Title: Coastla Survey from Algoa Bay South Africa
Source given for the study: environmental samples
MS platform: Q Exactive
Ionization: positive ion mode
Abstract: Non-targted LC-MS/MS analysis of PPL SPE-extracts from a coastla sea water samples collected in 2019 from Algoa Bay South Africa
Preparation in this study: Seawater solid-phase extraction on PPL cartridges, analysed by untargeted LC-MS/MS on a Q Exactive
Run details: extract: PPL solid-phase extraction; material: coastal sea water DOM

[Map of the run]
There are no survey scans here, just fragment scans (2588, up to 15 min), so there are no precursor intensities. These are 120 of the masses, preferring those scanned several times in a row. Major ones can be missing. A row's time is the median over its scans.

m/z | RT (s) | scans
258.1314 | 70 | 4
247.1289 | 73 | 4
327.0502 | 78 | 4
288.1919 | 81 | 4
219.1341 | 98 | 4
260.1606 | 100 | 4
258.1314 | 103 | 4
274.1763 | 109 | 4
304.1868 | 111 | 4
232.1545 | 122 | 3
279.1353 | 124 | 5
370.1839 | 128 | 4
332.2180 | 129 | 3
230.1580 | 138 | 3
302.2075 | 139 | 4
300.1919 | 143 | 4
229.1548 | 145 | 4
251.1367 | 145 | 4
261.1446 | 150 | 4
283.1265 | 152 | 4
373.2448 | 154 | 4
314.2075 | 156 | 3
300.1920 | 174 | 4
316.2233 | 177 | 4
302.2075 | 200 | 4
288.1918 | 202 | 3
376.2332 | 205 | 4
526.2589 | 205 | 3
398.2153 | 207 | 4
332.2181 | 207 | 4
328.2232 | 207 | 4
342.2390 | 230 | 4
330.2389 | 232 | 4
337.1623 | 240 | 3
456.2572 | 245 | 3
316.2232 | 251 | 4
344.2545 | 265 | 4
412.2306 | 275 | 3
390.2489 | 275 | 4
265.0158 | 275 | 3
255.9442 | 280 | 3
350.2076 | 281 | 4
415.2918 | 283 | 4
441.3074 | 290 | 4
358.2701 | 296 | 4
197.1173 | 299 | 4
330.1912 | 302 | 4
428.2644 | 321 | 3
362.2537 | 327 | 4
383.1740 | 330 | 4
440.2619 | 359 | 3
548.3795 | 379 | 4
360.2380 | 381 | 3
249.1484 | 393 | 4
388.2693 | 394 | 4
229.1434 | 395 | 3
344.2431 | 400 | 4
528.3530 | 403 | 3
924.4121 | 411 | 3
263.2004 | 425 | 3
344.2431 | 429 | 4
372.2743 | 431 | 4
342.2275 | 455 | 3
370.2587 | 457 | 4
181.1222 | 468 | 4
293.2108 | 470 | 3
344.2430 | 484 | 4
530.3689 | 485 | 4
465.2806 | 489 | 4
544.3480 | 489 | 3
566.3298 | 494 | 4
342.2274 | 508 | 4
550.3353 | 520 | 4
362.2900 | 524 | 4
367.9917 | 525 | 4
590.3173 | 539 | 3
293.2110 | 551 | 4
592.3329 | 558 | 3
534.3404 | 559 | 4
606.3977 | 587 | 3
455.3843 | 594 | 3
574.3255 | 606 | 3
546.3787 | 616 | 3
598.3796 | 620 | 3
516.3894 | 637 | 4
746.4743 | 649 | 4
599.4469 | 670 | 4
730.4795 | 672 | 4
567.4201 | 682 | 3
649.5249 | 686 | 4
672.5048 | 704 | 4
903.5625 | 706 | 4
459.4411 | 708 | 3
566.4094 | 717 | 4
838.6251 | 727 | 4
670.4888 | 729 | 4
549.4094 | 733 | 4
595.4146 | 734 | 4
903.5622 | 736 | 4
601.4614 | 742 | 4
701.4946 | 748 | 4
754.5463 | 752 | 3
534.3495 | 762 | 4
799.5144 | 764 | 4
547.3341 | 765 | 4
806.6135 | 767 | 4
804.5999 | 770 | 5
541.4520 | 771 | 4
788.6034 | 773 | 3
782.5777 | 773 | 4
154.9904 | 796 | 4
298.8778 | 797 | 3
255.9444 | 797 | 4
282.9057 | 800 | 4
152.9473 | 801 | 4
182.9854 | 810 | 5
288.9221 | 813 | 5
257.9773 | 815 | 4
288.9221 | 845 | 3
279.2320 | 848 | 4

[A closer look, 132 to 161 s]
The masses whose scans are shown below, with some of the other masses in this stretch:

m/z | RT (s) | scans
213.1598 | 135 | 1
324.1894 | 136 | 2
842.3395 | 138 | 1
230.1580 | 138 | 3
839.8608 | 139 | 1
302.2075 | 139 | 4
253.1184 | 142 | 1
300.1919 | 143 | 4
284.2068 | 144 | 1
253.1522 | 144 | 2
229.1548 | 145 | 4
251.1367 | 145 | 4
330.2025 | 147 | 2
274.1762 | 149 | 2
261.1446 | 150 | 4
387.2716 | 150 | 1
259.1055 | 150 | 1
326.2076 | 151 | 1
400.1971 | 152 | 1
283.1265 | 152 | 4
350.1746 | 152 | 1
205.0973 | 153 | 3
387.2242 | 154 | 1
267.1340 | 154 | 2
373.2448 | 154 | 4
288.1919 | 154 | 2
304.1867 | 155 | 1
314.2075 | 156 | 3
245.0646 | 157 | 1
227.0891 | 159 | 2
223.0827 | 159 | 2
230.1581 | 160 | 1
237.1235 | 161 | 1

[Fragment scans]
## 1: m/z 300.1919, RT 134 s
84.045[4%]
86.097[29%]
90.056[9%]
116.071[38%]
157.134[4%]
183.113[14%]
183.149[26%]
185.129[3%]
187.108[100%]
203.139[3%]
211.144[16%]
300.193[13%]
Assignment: C14H26N3O4+; most likely C14H25N3O4 as [M+H]+. No structure assigned.
Peak assignments:
86.097 = C5H12N+
90.056 = C3H8NO2+
116.071 = C5H10NO2+ loss of C9H16N2O2
157.134 = C8H17N2O+ loss of C6H9NO3
183.113 = C9H15N2O2+ loss of C5H11NO2
183.149 = C10H19N2O+ loss of C4H7NO3
187.108 = C8H15N2O3+ loss of C6H11NO
211.144 = C11H19N2O2+ loss of C3H7NO2
300.193 = C14H26N3O4+ precursor

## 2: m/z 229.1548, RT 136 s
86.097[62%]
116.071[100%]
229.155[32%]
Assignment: C11H21N2O3+; most likely C11H20N2O3 as [M+H]+. No structure assigned. Class: Carboxylic acids and derivatives.
Ranked candidates for C11H20N2O3 [M+H]+:
H-Ile-Pro-OH, CCC(C)C(N)C(=O)N1CCCC1C(=O)O: 18%
Leucylproline, CC(C)CC(N)C(=O)N1CCCC1C(=O)O: 14%
other: 68%
Peak assignments:
86.097 = C5H12N+ loss of C6H9NO3
116.071 = C5H10NO2+ loss of C6H11NO
229.155 = C11H21N2O3+ precursor

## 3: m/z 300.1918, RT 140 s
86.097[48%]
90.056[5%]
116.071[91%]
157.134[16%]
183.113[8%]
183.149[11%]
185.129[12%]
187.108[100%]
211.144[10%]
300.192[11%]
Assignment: C14H26N3O4+; most likely C14H25N3O4 as [M+H]+. No structure assigned.
Peak assignments:
86.097 = C5H12N+
90.056 = C3H8NO2+
116.071 = C5H10NO2+ loss of C9H16N2O2
157.134 = C8H17N2O+ loss of C6H9NO3
183.113 = C9H15N2O2+ loss of C5H11NO2
183.149 = C10H19N2O+ loss of C4H7NO3
185.129 = C9H17N2O2+ loss of C5H9NO2
187.108 = C8H15N2O3+ loss of C6H11NO
211.144 = C11H19N2O2+ loss of C3H7NO2
300.192 = C14H26N3O4+ precursor

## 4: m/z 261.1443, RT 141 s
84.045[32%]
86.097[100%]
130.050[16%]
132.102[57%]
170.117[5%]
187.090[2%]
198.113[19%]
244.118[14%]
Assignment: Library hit: gamma-Glutamylleucine; C11H20N2O5; [M+H]+; CC(C)CC(N=C(O)CCC(N)C(=O)O)C(=O)O. Isomers are not excluded. (Organic acids and derivatives / Carboxylic acids and derivatives).
Peak assignments:
84.045 = C4H6NO+ loss of C7H15NO4
86.097 = C5H12N+ loss of C6H9NO5
130.050 = C5H8NO3+ loss of C6H13NO2
132.102 = C6H14NO2+ loss of C5H7NO3
170.117 = C9H16NO2+ loss of C2H5NO3
198.113 = C10H16NO3+ loss of CH5NO2
244.118 = C11H18NO5+ loss of NH3

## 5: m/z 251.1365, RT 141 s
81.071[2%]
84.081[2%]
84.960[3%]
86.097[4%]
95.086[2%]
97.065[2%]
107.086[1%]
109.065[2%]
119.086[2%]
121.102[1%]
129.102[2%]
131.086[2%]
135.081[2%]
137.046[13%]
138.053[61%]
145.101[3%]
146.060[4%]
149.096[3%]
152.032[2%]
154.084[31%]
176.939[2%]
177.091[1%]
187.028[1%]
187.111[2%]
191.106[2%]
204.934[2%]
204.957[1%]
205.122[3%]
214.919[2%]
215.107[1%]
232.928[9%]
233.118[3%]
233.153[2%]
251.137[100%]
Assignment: Comes out with scan 2, and the two masses fit one molecule, C11H20N2O3, as [M+H]+ there and [M+Na]+ here. The ion is then C11H20N2NaO3+.
Peak assignments:
86.097 = C5H12N+ loss of C6H8NNaO3
138.053 = C5H9NNaO2+ loss of C6H11NO
146.060 = C9H8NO+
149.096 = C10H13O+
154.084 = C6H13NNaO2+ loss of C5H7NO
251.137 = C11H20N2NaO3+ precursor

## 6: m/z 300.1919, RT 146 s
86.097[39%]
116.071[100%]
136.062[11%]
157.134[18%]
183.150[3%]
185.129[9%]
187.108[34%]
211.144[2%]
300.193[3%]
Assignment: C14H26N3O4+; most likely C14H25N3O4 as [M+H]+. No structure assigned. Class: Carboxylic acids and derivatives.
Ranked candidates for C14H25N3O4 [M+H]+:
Ala-Ile-Pro, CCC(C)C(NC(=O)C(C)N)C(=O)N1CCCC1C(=O)O: 11%
Ala-Leu-Pro, CC(C)CC(NC(=O)C(C)N)C(=O)N1CCCC1C(=O)O: 9%
other: 80%
Peak assignments:
86.097 = C5H12N+
116.071 = C5H10NO2+ loss of C9H16N2O2
157.134 = C8H17N2O+ loss of C6H9NO3
185.129 = C9H17N2O2+ loss of C5H9NO2
187.108 = C8H15N2O3+ loss of C6H11NO
300.193 = C14H26N3O4+ precursor

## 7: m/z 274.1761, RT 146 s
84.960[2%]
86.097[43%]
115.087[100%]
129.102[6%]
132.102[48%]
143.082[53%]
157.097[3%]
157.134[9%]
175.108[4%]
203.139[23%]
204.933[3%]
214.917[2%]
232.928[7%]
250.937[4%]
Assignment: C12H24N3O4+; most likely C12H23N3O4 as [M+H]+. No structure assigned.
Ranked candidates for C12H23N3O4 [M+H]+:
Ala-Ala-Leu, CC(C)CC(NC(=O)C(C)NC(=O)C(C)N)C(=O)O: 19%
Ala-Ala-Ile, CCC(C)C(NC(=O)C(C)NC(=O)C(C)N)C(=O)O: 14%
other: 67%
Peak assignments:
86.097 = C5H12N+ loss of C7H12N2O4
115.087 = C5H11N2O+ loss of C7H13NO3
129.102 = C6H13N2O+ loss of C6H11NO3
132.102 = C6H14NO2+ loss of C6H10N2O2
143.082 = C6H11N2O2+ loss of C6H13NO2
157.134 = C8H17N2O+ loss of C4H7NO3
175.108 = C7H15N2O3+ loss of C5H9NO
203.139 = C9H19N2O3+ loss of C3H5NO

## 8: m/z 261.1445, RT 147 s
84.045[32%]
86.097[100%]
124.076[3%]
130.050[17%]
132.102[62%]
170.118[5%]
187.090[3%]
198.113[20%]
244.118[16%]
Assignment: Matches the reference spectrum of gamma-Glutamylleucine. Formula C11H20N2O5, ion [M+H]+, structure CC(C)CC(N=C(O)CCC(N)C(=O)O)C(=O)O. Isomers are not excluded. (Organic acids and derivatives / Carboxylic acids and derivatives).
Peak assignments:
84.045 = C4H6NO+ loss of C7H15NO4
86.097 = C5H12N+ loss of C6H9NO5
130.050 = C5H8NO3+ loss of C6H13NO2
132.102 = C6H14NO2+ loss of C5H7NO3
170.118 = C9H16NO2+ loss of C2H5NO3
198.113 = C10H16NO3+ loss of CH5NO2
244.118 = C11H18NO5+ loss of NH3

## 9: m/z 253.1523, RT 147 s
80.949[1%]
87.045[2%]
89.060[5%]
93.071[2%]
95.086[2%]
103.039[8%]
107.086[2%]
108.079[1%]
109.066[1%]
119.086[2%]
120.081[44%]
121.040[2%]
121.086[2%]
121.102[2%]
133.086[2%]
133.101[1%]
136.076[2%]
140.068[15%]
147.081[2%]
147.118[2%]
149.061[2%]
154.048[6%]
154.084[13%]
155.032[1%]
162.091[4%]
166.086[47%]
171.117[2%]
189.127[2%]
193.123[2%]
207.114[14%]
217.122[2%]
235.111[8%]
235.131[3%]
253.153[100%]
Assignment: C11H22N2NaO3+; most likely C11H22N2O3 as [M+Na]+. No structure assigned. Class: Carboxylic acids and derivatives.
Peak assignments:
87.045 = C4H7O2+ loss of C7H15N2NaO
95.086 = C7H11+ loss of C4H11N2NaO3
103.039 = C4H7O3+ loss of C7H15N2Na
107.086 = C8H11+
120.081 = C8H10N+
140.068 = C5H11NNaO2+ loss of C6H11NO
154.048 = C5H9NNaO3+ loss of C6H13N
154.084 = C6H13NNaO2+ loss of C5H9NO
162.091 = C10H12NO+
166.086 = C9H12NO2+
253.153 = C11H22N2NaO3+ precursor

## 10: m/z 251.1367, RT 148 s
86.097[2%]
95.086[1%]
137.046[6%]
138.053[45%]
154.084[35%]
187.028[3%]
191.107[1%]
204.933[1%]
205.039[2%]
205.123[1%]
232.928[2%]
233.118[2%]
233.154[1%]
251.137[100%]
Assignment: This mass peaks at the same time as that of scan 2, and together they fit one molecule, C11H20N2O3, as [M+H]+ there and [M+Na]+ here. That would make the ion C11H20N2NaO3+.
Peak assignments:
86.097 = C5H12N+ loss of C6H8NNaO3
138.053 = C5H9NNaO2+ loss of C6H11NO
154.084 = C6H13NNaO2+ loss of C5H7NO
251.137 = C11H20N2NaO3+ precursor

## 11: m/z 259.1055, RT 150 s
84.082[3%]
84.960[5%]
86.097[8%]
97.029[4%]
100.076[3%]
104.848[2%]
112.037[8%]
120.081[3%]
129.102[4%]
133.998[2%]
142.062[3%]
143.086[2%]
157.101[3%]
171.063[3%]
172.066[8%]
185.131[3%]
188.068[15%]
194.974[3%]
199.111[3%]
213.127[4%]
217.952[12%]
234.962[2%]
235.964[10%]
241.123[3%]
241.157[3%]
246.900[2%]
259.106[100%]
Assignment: Composition C12H16N2NaO3+; not identified further. Another ion of the same compound would help confirm this.

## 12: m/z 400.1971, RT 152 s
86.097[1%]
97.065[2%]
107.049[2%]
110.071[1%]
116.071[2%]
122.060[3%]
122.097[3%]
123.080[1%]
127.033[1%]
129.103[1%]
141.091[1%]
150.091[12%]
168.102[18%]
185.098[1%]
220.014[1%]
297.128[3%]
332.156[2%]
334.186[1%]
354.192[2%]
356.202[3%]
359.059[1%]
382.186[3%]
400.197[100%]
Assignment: Formula C19H29NO8, ion [M+H]+. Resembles Onetine (CC1CC(O)(C(C)O)C(=O)OC2CCN(C)CC=C(COC(=O)C1(C)O)C2=O) but not peak for peak; possibly an isomer. Class: Phenylpropanoids and polyketides / Macrolides and analogues.
Peak assignments:
97.065 = C6H9O+
107.049 = C7H7O+
116.071 = C5H10NO2+
122.060 = C7H8NO+
122.097 = C8H12N+
123.080 = C8H11O+
141.091 = C8H13O2+
150.091 = C9H12NO+
168.102 = C9H14NO2+
354.192 = C18H28NO6+ loss of CH2O2
382.186 = C19H28NO7+ loss of H2O
400.197 = C19H30NO8+ precursor

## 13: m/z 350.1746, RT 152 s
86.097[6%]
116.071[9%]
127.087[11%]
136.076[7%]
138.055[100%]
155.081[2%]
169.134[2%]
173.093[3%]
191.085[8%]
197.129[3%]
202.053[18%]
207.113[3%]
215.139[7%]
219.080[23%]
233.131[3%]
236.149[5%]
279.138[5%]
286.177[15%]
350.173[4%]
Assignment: C14H28N3O5S+; most likely C14H27N3O5S as [M+H]+. No structure assigned.
Peak assignments:
86.097 = C5H12N+
116.071 = C5H10NO2+
127.087 = C6H11N2O+
136.076 = C8H10NO+
138.055 = C7H8NO2+
191.085 = C7H15N2O2S+ loss of C7H13NO3
202.053 = C8H12NO3S+ loss of C6H16N2O2
215.139 = C10H19N2O3+ loss of C4H9NO2S
219.080 = C8H15N2O3S+ loss of C6H13NO2
236.149 = C10H22NO5+ loss of C4H6N2S
279.138 = C11H23N2O4S+ loss of C3H5NO
286.177 = C13H24N3O4+ loss of CH4OS
350.173 = C14H28N3O5S+ precursor

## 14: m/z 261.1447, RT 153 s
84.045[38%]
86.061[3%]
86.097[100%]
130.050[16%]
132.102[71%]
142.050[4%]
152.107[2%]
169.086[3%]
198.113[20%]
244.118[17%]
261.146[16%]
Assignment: Level 2: gamma-Glutamylleucine | C11H20N2O5 | [M+H]+ | OC(=O)C(N)CCC(O)=NC(CC(C)C)C(=O)O Isomers are not excluded. Belongs to Carboxylic acids and derivatives.
Peak assignments:
84.045 = C4H6NO+ loss of C7H15NO4
86.061 = C4H8NO+ loss of C7H13NO4
86.097 = C5H12N+ loss of C6H9NO5
130.050 = C5H8NO3+ loss of C6H13NO2
132.102 = C6H14NO2+ loss of C5H7NO3
142.050 = C6H8NO3+ loss of C5H13NO2
152.107 = C9H14NO+ loss of C2H7NO4
169.086 = C9H13O3+ loss of C2H8N2O2
198.113 = C10H16NO3+ loss of CH5NO2
244.118 = C11H18NO5+ loss of NH3
261.146 = C11H21N2O5+ precursor

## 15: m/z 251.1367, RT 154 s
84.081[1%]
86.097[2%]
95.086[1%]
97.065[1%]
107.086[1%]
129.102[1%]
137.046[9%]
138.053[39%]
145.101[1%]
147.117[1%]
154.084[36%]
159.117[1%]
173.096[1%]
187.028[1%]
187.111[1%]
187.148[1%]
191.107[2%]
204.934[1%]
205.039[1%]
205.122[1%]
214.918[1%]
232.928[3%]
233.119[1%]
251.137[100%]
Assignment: This mass peaks at the same time as that of scan 2, and together they fit one molecule, C11H20N2O3, as [M+H]+ there and [M+Na]+ here. That would make the ion C11H20N2NaO3+.
Peak assignments:
86.097 = C5H12N+ loss of C6H8NNaO3
138.053 = C5H9NNaO2+ loss of C6H11NO
154.084 = C6H13NNaO2+ loss of C5H7NO
251.137 = C11H20N2NaO3+ precursor

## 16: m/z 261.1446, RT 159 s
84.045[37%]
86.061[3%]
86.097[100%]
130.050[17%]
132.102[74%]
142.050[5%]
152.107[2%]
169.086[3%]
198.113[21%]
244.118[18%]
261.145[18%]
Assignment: [M+H]+ of gamma-Glutamylleucine (C11H20N2O5); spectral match. CC(C)CC(N=C(O)CCC(N)C(=O)O)C(=O)O Isomers are not excluded. Class: Organic acids and derivatives / Carboxylic acids and derivatives.
Peak assignments:
84.045 = C4H6NO+ loss of C7H15NO4
86.061 = C4H8NO+ loss of C7H13NO4
86.097 = C5H12N+ loss of C6H9NO5
130.050 = C5H8NO3+ loss of C6H13NO2
132.102 = C6H14NO2+ loss of C5H7NO3
142.050 = C6H8NO3+ loss of C5H13NO2
152.107 = C9H14NO+ loss of C2H7NO4
169.086 = C9H13O3+ loss of C2H8N2O2
198.113 = C10H16NO3+ loss of CH5NO2
244.118 = C11H18NO5+ loss of NH3
261.145 = C11H21N2O5+ precursor

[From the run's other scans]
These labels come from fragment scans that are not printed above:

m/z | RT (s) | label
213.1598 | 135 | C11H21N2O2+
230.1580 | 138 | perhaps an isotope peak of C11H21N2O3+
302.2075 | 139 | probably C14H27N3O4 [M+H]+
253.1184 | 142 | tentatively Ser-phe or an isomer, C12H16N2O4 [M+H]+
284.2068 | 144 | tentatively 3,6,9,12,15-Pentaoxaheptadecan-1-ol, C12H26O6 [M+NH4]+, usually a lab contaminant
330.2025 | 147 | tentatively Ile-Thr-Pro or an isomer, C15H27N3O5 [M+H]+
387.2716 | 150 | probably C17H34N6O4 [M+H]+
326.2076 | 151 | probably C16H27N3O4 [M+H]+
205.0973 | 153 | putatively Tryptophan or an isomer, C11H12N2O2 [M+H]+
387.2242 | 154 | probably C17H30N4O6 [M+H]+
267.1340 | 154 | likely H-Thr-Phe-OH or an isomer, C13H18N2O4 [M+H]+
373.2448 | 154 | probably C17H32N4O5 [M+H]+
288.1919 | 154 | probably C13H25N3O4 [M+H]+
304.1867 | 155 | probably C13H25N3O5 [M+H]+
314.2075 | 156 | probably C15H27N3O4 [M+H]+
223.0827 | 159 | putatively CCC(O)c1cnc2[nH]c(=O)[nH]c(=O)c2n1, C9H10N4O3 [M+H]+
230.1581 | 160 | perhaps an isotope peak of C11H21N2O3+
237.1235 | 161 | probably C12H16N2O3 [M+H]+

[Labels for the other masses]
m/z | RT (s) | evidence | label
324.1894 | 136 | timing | probably [M+Na]+ of the molecule that gives 302.2075 (C14H27N3O4)
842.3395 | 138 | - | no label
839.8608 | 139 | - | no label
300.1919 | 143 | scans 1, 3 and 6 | probably C14H25N3O4 [M+H]+
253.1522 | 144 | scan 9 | probably C11H22N2O3 [M+Na]+
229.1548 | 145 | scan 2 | probably C11H20N2O3 [M+H]+
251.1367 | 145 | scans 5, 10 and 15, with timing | probably [M+Na]+ of the molecule that gives 229.1548 (C11H20N2O3)
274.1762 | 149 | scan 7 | probably C12H23N3O4 [M+H]+
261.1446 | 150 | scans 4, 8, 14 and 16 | putatively gamma-Glutamylleucine or an isomer, C11H20N2O5 [M+H]+
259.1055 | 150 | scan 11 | probably C12H16N2NaO3+
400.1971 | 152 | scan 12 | tentatively Onetine or an isomer, C19H29NO8 [M+H]+
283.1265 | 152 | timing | probably [M+Na]+ of the molecule that gives 261.1446 (putatively gamma-Glutamylleucine or an isomer)
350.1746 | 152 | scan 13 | probably C14H27N3O5S [M+H]+
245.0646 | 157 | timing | probably [M+Na]+ of the molecule that gives 223.0827 (putatively CCC(O)c1cnc2[nH]c(=O)[nH]c(=O)c2n1)
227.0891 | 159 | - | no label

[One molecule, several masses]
- At 139 s, 2 masses probably come from one molecule, C14H27N3O4: 302.2075 [M+H]+ and 324.1894 [M+Na]+.
- At 145 s, 2 masses probably come from one molecule, C11H20N2O3: 229.1548 [M+H]+ and 251.1367 [M+Na]+.
- At 150 s, 2 masses probably come from one molecule, putatively gamma-Glutamylleucine or an isomer (C11H20N2O5): 261.1446 [M+H]+ and 283.1265 [M+Na]+.
- At 159 s, 2 masses probably come from one molecule, putatively CCC(O)c1cnc2[nH]c(=O)[nH]c(=O)c2n1 (C9H10N4O3): 223.0827 [M+H]+ and 245.0646 [M+Na]+.